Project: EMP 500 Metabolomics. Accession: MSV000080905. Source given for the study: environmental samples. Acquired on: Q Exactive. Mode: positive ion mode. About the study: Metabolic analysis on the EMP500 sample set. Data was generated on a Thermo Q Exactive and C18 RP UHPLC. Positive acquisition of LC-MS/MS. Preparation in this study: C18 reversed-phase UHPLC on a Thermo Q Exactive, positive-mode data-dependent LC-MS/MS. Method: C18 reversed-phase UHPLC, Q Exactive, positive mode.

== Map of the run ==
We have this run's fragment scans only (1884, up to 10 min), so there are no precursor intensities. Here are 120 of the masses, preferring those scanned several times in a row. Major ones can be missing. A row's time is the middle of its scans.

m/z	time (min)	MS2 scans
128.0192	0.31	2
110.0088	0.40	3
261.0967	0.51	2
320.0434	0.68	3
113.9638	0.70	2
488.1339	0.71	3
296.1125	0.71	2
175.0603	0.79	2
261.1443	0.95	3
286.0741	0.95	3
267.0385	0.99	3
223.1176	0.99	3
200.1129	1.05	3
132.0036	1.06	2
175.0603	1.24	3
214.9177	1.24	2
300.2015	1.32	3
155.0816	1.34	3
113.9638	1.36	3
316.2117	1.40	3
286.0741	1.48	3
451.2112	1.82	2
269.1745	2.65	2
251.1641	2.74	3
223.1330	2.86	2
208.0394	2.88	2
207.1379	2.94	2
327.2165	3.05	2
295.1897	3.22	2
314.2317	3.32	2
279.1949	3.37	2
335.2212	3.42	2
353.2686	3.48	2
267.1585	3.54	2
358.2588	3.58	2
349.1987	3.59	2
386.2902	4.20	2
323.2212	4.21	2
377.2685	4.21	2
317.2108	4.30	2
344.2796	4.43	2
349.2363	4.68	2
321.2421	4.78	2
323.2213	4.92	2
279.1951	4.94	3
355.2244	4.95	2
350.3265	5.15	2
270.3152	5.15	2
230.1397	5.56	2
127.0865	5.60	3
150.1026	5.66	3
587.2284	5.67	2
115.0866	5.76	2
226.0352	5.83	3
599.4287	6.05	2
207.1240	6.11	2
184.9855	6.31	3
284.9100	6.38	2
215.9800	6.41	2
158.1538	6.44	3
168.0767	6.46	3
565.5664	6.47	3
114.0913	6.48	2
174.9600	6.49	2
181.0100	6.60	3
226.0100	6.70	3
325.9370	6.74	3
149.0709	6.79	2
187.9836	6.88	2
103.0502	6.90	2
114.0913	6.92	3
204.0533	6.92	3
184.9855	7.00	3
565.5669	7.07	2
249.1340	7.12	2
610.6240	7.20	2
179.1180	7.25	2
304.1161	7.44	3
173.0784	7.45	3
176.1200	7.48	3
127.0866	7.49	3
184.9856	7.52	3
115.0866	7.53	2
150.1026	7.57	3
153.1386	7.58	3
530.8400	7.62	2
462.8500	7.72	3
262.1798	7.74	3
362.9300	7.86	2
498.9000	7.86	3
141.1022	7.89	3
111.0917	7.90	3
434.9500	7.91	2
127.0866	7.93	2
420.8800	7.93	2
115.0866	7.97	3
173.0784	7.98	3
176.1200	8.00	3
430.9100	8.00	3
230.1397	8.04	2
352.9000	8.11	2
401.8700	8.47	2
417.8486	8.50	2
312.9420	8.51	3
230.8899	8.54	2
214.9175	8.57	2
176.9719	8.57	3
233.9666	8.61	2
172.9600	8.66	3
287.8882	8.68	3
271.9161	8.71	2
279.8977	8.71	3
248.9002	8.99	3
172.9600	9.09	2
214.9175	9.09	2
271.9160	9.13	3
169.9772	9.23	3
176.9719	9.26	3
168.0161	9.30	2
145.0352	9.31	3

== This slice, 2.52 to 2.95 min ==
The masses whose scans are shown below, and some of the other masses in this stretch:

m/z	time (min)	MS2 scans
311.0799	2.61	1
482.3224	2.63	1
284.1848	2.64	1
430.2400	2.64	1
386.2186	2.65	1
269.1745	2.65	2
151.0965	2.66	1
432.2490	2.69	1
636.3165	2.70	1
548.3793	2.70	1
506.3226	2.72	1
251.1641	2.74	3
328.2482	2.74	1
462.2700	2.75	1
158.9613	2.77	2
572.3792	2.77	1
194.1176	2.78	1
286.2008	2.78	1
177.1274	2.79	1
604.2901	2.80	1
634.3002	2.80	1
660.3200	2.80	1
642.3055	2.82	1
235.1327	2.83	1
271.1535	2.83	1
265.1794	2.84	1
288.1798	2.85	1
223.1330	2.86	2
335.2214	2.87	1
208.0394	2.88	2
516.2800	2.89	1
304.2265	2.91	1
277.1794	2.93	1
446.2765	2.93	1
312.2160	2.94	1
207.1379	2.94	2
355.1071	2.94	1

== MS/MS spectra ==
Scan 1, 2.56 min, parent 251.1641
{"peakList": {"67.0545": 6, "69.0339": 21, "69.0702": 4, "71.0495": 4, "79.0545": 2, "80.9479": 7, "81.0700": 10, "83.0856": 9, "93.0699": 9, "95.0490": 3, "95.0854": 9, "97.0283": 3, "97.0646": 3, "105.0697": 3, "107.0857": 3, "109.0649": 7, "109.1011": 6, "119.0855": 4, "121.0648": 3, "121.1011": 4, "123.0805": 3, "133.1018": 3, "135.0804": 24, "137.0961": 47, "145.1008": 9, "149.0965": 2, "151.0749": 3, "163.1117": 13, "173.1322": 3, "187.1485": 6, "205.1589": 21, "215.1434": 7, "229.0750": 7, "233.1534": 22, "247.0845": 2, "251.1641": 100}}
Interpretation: Composition C15H23O3+; not identified further.
Peak formulas, by exact mass: m/z 251.1641 C15H23O3+ precursor; m/z 233.1534 C15H21O2+; m/z 215.1434 C15H19O+; m/z 205.1589 C14H21O+; m/z 187.1485 C14H19+; m/z 173.1322 C13H17+; m/z 163.1117 C11H15O+; m/z 151.0749 C9H11O2+; m/z 149.0965 C10H13O+; m/z 145.1008 C11H13+; m/z 137.0961 C9H13O+; m/z 135.0804 C9H11O+; m/z 133.1018 C10H13+; m/z 123.0805 C8H11O+; m/z 121.1011 C9H13+; m/z 121.0648 C8H9O+; m/z 119.0855 C9H11+; m/z 109.1011 C8H13+; m/z 109.0649 C7H9O+; m/z 107.0857 C8H11+; m/z 105.0697 C8H9+; m/z 97.0646 C6H9O+; m/z 97.0283 C5H5O2+; m/z 95.0854 C7H11+; m/z 95.0490 C6H7O+; m/z 93.0699 C7H9+; m/z 83.0856 C6H11+; m/z 81.0700 C6H9+; m/z 79.0545 C6H7+; m/z 71.0495 C4H7O+; m/z 69.0702 C5H9+; m/z 69.0339 C4H5O+; m/z 67.0545 C5H7+

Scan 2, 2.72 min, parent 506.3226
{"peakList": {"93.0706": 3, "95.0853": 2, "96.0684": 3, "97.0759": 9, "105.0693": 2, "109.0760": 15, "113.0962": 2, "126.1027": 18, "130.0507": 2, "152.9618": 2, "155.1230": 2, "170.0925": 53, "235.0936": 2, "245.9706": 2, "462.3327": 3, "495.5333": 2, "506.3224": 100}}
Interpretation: Low-mass fragments fit 109.0760 C6H9N2+, 97.0759 C5H9N2+. Tentative formulas, best first: C27H44N3O6+, score 0.27. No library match.

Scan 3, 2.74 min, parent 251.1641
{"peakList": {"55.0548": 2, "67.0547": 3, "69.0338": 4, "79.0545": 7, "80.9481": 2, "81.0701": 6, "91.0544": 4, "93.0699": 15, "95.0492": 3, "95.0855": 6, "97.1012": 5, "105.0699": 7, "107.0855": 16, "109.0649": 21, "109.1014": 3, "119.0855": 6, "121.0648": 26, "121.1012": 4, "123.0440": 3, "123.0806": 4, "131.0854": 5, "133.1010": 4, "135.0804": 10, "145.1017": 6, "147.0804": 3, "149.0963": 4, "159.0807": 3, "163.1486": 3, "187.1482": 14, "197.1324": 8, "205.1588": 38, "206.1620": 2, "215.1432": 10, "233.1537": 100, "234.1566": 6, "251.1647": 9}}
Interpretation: Composition C15H23O3+; not identified further.
Peak formulas, by exact mass: m/z 251.1647 C15H23O3+ precursor; m/z 233.1537 C15H21O2+; m/z 215.1432 C15H19O+; m/z 205.1588 C14H21O+; m/z 197.1324 C15H17+; m/z 187.1482 C14H19+; m/z 145.1017 C11H13+; m/z 135.0804 C9H11O+; m/z 131.0854 C10H11+; m/z 121.0648 C8H9O+; m/z 119.0855 C9H11+; m/z 109.0649 C7H9O+; m/z 107.0855 C8H11+; m/z 105.0699 C8H9+; m/z 97.1012 C7H13+; m/z 95.0855 C7H11+; m/z 93.0699 C7H9+; m/z 91.0544 C7H7+; m/z 81.0701 C6H9+; m/z 79.0545 C6H7+

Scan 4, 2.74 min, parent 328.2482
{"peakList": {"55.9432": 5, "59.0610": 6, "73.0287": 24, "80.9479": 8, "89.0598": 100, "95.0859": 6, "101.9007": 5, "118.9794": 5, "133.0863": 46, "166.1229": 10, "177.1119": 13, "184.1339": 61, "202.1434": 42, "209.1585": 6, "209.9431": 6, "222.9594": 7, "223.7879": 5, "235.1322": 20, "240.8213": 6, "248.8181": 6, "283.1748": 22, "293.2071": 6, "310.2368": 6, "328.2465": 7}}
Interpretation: Composition C18H34NO4+; not identified further.
Peak formulas, by exact mass: m/z 328.2465 C18H34NO4+ precursor; m/z 310.2368 C18H32NO3+; m/z 202.1434 C10H20NO3+; m/z 184.1339 C10H18NO2+; m/z 166.1229 C10H16NO+; m/z 95.0859 C7H11+; m/z 73.0287 C3H5O2+

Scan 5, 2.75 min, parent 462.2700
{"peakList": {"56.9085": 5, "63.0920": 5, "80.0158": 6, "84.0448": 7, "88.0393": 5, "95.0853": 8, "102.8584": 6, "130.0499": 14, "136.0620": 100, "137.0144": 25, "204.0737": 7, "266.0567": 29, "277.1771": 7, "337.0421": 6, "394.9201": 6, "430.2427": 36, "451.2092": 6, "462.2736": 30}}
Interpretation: Precursor loses CH4O to 430.2427. Low-mass fragments fit 130.0499 C5H8NO3+, 95.0853 C7H11+, 88.0393 C3H6NO2+, 84.0448 C4H6NO+. Formula: undetermined. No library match.

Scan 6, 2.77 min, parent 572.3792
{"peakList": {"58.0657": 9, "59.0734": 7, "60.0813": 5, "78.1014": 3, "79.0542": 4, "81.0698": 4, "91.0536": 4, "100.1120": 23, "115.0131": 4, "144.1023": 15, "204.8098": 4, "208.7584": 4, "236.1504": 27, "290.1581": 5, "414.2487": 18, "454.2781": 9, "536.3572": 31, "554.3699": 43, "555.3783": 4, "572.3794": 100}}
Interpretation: Likely formula C30H53NO9 ([M+H]+, ion C30H54NO9+).
Peak formulas, by exact mass: m/z 572.3794 C30H54NO9+ precursor; m/z 554.3699 C30H52NO8+; m/z 536.3572 C30H50NO7+; m/z 454.2781 C24H40NO7+; m/z 414.2487 C21H36NO7+; m/z 236.1504 C10H22NO5+; m/z 144.1023 C7H14NO2+; m/z 100.1120 C6H14N+; m/z 91.0536 C7H7+; m/z 81.0698 C6H9+; m/z 79.0542 C6H7+; m/z 60.0813 C3H10N+; m/z 58.0657 C3H8N+

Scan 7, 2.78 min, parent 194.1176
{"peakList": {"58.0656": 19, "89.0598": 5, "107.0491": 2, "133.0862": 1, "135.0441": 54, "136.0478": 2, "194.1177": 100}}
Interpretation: [M]+ of C11H16NO2; a weak lead is (4-carboxyphenyl)methyl-trimethylazanium, C[N+](C)(C)Cc1ccc(C(=O)O)cc1 or something close to it.
Candidates for C11H16NO2 [M]+, with the chance of each: (4-carboxyphenyl)methyl-trimethylazanium, C[N+](C)(C)Cc1ccc(C(=O)O)cc1: 30%; (3-carboxyphenyl)methyl-trimethylazanium, C[N+](C)(C)Cc1cccc(C(=O)O)c1: 6%; other: 64%
Peak formulas, by exact mass: m/z 194.1177 C11H16NO2+ precursor; m/z 135.0441 C8H7O2+; m/z 107.0491 C7H7O+; m/z 58.0656 C3H8N+

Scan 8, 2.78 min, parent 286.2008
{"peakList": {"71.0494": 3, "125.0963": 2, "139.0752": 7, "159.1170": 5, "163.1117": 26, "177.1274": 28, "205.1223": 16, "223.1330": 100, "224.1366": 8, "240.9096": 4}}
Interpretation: Likely formula C15H24O4 ([M+NH4]+, ion C15H28NO4+).
Peak formulas, by exact mass: m/z 223.1330 C13H19O3+; m/z 205.1223 C13H17O2+; m/z 177.1274 C12H17O+; m/z 159.1170 C12H15+; m/z 139.0752 C8H11O2+

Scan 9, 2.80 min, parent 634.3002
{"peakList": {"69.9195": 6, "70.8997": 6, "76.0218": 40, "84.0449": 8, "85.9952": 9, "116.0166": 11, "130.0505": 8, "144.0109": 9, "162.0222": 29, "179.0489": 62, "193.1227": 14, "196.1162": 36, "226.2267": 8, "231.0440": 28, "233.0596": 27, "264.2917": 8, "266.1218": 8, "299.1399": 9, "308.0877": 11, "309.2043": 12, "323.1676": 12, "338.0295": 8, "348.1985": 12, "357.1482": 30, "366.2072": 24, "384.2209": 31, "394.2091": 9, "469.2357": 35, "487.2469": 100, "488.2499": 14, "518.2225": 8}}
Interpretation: Likely formula C28H47N3O11S ([M+H]+, ion C28H48N3O11S+). Likely class: Carboxylic acids and derivatives.
Peak formulas, by exact mass: m/z 518.2225 C27H36NO7S+; m/z 394.2091 C17H32NO9+; m/z 357.1482 C16H25N2O5S+; m/z 348.1985 C20H30NO2S+; m/z 323.1676 C18H27O3S+; m/z 308.0877 C13H14N3O6+; m/z 299.1399 C17H19N2O3+; m/z 266.1218 C14H20NO2S+; m/z 226.2267 C13H28N3+; m/z 196.1162 C11H18NS+; m/z 193.1227 C12H17O2+; m/z 162.0222 C5H8NO3S+; m/z 144.0109 C5H6NO2S+; m/z 130.0505 C5H8NO3+; m/z 116.0166 C4H6NOS+; m/z 84.0449 C4H6NO+; m/z 76.0218 C2H6NS+

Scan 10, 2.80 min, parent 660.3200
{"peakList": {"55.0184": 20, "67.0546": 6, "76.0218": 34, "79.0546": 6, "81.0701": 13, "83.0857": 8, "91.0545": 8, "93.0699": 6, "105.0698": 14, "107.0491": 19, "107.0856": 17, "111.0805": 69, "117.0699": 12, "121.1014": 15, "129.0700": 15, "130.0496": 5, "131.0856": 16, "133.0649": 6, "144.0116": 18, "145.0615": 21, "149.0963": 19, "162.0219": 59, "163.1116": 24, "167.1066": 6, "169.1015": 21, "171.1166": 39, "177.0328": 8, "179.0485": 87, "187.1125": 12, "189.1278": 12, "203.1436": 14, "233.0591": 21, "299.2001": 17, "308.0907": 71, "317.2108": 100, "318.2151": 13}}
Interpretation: Likely formula C30H49N3O11S ([M+H]+, ion C30H50N3O11S+). Likely class: Carboxylic acids and derivatives.
Peak formulas, by exact mass: m/z 317.2108 C20H29O3+; m/z 299.2001 C20H27O2+; m/z 203.1436 C14H19O+; m/z 189.1278 C13H17O+; m/z 187.1125 C13H15O+; m/z 171.1166 C13H15+; m/z 169.1015 C13H13+; m/z 167.1066 C10H15O2+; m/z 163.1116 C11H15O+; m/z 162.0219 C5H8NO3S+; m/z 149.0963 C10H13O+; m/z 145.0615 C5H9N2O3+; m/z 144.0116 C5H6NO2S+; m/z 133.0649 C9H9O+; m/z 131.0856 C10H11+; m/z 130.0496 C5H8NO3+; m/z 129.0700 C10H9+; m/z 121.1014 C9H13+; m/z 117.0699 C9H9+; m/z 111.0805 C7H11O+; m/z 107.0856 C8H11+; m/z 107.0491 C7H7O+; m/z 105.0698 C8H9+; m/z 93.0699 C7H9+; m/z 91.0545 C7H7+; m/z 83.0857 C6H11+; m/z 81.0701 C6H9+; m/z 79.0546 C6H7+; m/z 76.0218 C2H6NS+; m/z 67.0546 C5H7+; m/z 55.0184 C3H3O+

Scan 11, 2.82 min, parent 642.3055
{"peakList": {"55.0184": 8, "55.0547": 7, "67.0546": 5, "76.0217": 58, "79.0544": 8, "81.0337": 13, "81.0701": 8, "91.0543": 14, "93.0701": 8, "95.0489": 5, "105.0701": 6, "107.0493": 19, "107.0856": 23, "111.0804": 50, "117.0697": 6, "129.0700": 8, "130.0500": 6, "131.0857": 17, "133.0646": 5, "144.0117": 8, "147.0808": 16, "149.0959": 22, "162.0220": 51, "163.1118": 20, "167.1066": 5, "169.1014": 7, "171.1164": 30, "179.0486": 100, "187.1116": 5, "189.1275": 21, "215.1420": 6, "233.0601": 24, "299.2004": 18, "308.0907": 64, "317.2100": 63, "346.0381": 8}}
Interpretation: Appears at about the same time as scan 10, and the two masses fit one molecule, C30H49N3O11S, as [M+H]+ there and [M+H-H2O]+ here. That would make the ion C30H48N3O10S+.
Peak formulas, by exact mass: m/z 299.2004 C20H27O2+; m/z 189.1275 C13H17O+; m/z 187.1116 C13H15O+; m/z 171.1164 C13H15+; m/z 169.1014 C13H13+; m/z 167.1066 C10H15O2+; m/z 163.1118 C11H15O+; m/z 162.0220 C5H8NO3S+; m/z 149.0959 C10H13O+; m/z 147.0808 C10H11O+; m/z 144.0117 C5H6NO2S+; m/z 133.0646 C9H9O+; m/z 131.0857 C10H11+; m/z 130.0500 C5H8NO3+; m/z 129.0700 C10H9+; m/z 117.0697 C9H9+; m/z 111.0804 C7H11O+; m/z 107.0856 C8H11+; m/z 107.0493 C7H7O+; m/z 105.0701 C8H9+; m/z 95.0489 C6H7O+; m/z 93.0701 C7H9+; m/z 91.0543 C7H7+; m/z 81.0701 C6H9+; m/z 81.0337 C5H5O+; m/z 79.0544 C6H7+; m/z 76.0217 C2H6NS+; m/z 67.0546 C5H7+; m/z 55.0547 C4H7+; m/z 55.0184 C3H3O+

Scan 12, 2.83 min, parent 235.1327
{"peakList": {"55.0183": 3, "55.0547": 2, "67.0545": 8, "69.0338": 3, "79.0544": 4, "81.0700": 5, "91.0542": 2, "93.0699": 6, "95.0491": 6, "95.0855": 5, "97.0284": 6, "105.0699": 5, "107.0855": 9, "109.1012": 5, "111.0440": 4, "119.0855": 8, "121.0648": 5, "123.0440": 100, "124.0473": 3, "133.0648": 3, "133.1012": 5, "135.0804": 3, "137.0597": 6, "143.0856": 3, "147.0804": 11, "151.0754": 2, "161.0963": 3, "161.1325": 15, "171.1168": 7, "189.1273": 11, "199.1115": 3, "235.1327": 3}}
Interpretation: Composition C14H19O3+; not identified further.
Peak formulas, by exact mass: m/z 235.1327 C14H19O3+ precursor; m/z 189.1273 C13H17O+; m/z 171.1168 C13H15+; m/z 161.1325 C12H17+; m/z 147.0804 C10H11O+; m/z 137.0597 C8H9O2+; m/z 133.1012 C10H13+; m/z 123.0440 C7H7O2+; m/z 121.0648 C8H9O+; m/z 119.0855 C9H11+; m/z 109.1012 C8H13+; m/z 107.0855 C8H11+; m/z 105.0699 C8H9+; m/z 97.0284 C5H5O2+; m/z 95.0855 C7H11+; m/z 95.0491 C6H7O+; m/z 93.0699 C7H9+; m/z 81.0700 C6H9+; m/z 79.0544 C6H7+; m/z 67.0545 C5H7+

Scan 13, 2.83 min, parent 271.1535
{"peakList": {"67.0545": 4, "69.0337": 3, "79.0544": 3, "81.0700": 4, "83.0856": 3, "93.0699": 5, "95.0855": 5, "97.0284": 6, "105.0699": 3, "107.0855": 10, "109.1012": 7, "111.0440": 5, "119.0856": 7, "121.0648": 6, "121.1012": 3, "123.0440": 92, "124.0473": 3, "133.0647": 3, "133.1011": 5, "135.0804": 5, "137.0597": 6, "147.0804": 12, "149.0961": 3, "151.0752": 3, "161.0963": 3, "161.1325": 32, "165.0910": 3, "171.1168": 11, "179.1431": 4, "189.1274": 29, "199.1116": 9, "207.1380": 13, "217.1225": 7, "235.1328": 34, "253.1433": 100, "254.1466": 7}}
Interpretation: Composition C14H23O5+; not identified further.
Peak formulas, by exact mass: m/z 253.1433 C14H21O4+; m/z 235.1328 C14H19O3+; m/z 217.1225 C14H17O2+; m/z 207.1380 C13H19O2+; m/z 199.1116 C14H15O+; m/z 189.1274 C13H17O+; m/z 179.1431 C12H19O+; m/z 171.1168 C13H15+; m/z 161.1325 C12H17+; m/z 147.0804 C10H11O+; m/z 137.0597 C8H9O2+; m/z 135.0804 C9H11O+; m/z 133.1011 C10H13+; m/z 123.0440 C7H7O2+; m/z 121.0648 C8H9O+; m/z 119.0856 C9H11+; m/z 111.0440 C6H7O2+; m/z 109.1012 C8H13+; m/z 107.0855 C8H11+; m/z 97.0284 C5H5O2+; m/z 95.0855 C7H11+; m/z 93.0699 C7H9+

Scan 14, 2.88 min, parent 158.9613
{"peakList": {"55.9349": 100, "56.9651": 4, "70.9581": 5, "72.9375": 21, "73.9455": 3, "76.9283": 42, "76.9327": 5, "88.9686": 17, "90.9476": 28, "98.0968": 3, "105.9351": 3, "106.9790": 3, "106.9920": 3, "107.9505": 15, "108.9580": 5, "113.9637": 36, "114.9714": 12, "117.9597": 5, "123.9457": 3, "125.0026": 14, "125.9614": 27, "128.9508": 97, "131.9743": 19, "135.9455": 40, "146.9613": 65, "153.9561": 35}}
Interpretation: Likely salt cluster ion.

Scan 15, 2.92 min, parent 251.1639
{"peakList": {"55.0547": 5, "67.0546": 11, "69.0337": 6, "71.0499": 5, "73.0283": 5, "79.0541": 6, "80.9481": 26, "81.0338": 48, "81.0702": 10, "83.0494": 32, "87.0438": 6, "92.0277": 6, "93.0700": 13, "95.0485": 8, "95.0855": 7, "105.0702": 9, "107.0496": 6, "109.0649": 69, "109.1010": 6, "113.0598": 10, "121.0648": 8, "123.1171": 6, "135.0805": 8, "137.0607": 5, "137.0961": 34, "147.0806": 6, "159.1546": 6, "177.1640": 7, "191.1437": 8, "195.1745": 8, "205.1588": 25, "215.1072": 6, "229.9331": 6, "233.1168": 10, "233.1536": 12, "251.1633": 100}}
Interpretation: Composition C15H23O3+; not identified further.
Peak formulas, by exact mass: m/z 251.1633 C15H23O3+ precursor; m/z 233.1536 C15H21O2+; m/z 205.1588 C14H21O+; m/z 195.1745 C13H23O+; m/z 191.1437 C13H19O+; m/z 177.1640 C13H21+; m/z 147.0806 C10H11O+; m/z 137.0961 C9H13O+; m/z 137.0607 C8H9O2+; m/z 135.0805 C9H11O+; m/z 123.1171 C9H15+; m/z 121.0648 C8H9O+; m/z 113.0598 C6H9O2+; m/z 109.1010 C8H13+; m/z 109.0649 C7H9O+; m/z 107.0496 C7H7O+; m/z 105.0702 C8H9+; m/z 95.0855 C7H11+; m/z 95.0485 C6H7O+; m/z 93.0700 C7H9+; m/z 87.0438 C4H7O2+; m/z 83.0494 C5H7O+; m/z 81.0702 C6H9+; m/z 81.0338 C5H5O+; m/z 79.0541 C6H7+; m/z 73.0283 C3H5O2+; m/z 71.0499 C4H7O+; m/z 69.0337 C4H5O+; m/z 67.0546 C5H7+; m/z 55.0547 C4H7+

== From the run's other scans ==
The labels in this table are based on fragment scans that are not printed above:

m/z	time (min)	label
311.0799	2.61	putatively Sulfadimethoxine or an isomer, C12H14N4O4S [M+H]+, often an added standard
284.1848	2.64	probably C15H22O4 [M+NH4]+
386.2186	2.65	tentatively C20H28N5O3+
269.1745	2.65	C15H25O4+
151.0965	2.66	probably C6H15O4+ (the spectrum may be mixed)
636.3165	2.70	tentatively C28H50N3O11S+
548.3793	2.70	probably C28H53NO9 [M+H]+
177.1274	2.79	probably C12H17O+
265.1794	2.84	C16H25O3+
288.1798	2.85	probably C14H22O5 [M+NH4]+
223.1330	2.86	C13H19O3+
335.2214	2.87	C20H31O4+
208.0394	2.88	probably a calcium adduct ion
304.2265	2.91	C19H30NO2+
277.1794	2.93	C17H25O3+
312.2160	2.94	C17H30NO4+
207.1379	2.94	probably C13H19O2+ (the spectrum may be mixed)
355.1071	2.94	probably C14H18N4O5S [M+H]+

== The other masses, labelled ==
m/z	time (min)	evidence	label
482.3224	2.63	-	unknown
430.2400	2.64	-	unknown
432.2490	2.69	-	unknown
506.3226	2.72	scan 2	unknown
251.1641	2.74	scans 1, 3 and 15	C15H23O3+
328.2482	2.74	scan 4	C18H34NO4+
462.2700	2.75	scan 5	unknown
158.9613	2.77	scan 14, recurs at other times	probably a salt cluster ion (perhaps background, or a peak's tail)
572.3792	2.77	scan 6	probably C30H53NO9 [M+H]+
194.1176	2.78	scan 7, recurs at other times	tentatively (4-carboxyphenyl)methyl-trimethylazanium or an isomer, C11H16NO2 [M]+, usually a lab contaminant (perhaps background, or a peak's tail)
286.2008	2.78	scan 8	probably C15H24O4 [M+NH4]+
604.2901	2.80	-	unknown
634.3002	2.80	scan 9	probably C28H47N3O11S [M+H]+
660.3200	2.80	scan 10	probably C30H49N3O11S [M+H]+
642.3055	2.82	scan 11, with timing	probably [M+H-H2O]+ of the molecule that gives 660.3200 (C30H49N3O11S)
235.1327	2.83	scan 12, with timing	probably [M+H-2H2O]+ of the molecule that gives 288.1798 (C14H22O5)
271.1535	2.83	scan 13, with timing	probably [M+H]+ of the molecule that gives 288.1798 (C14H22O5)
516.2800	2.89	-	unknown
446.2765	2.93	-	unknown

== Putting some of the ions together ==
- At 2.80 min, 2 masses probably come from one molecule, C30H49N3O11S: 660.3200 [M+H]+ and 642.3055 [M+H-H2O]+.
- At 2.85 min, 3 masses probably come from one molecule, C14H22O5: 288.1798 [M+NH4]+, 271.1535 [M+H]+ and 235.1327 [M+H-2H2O]+.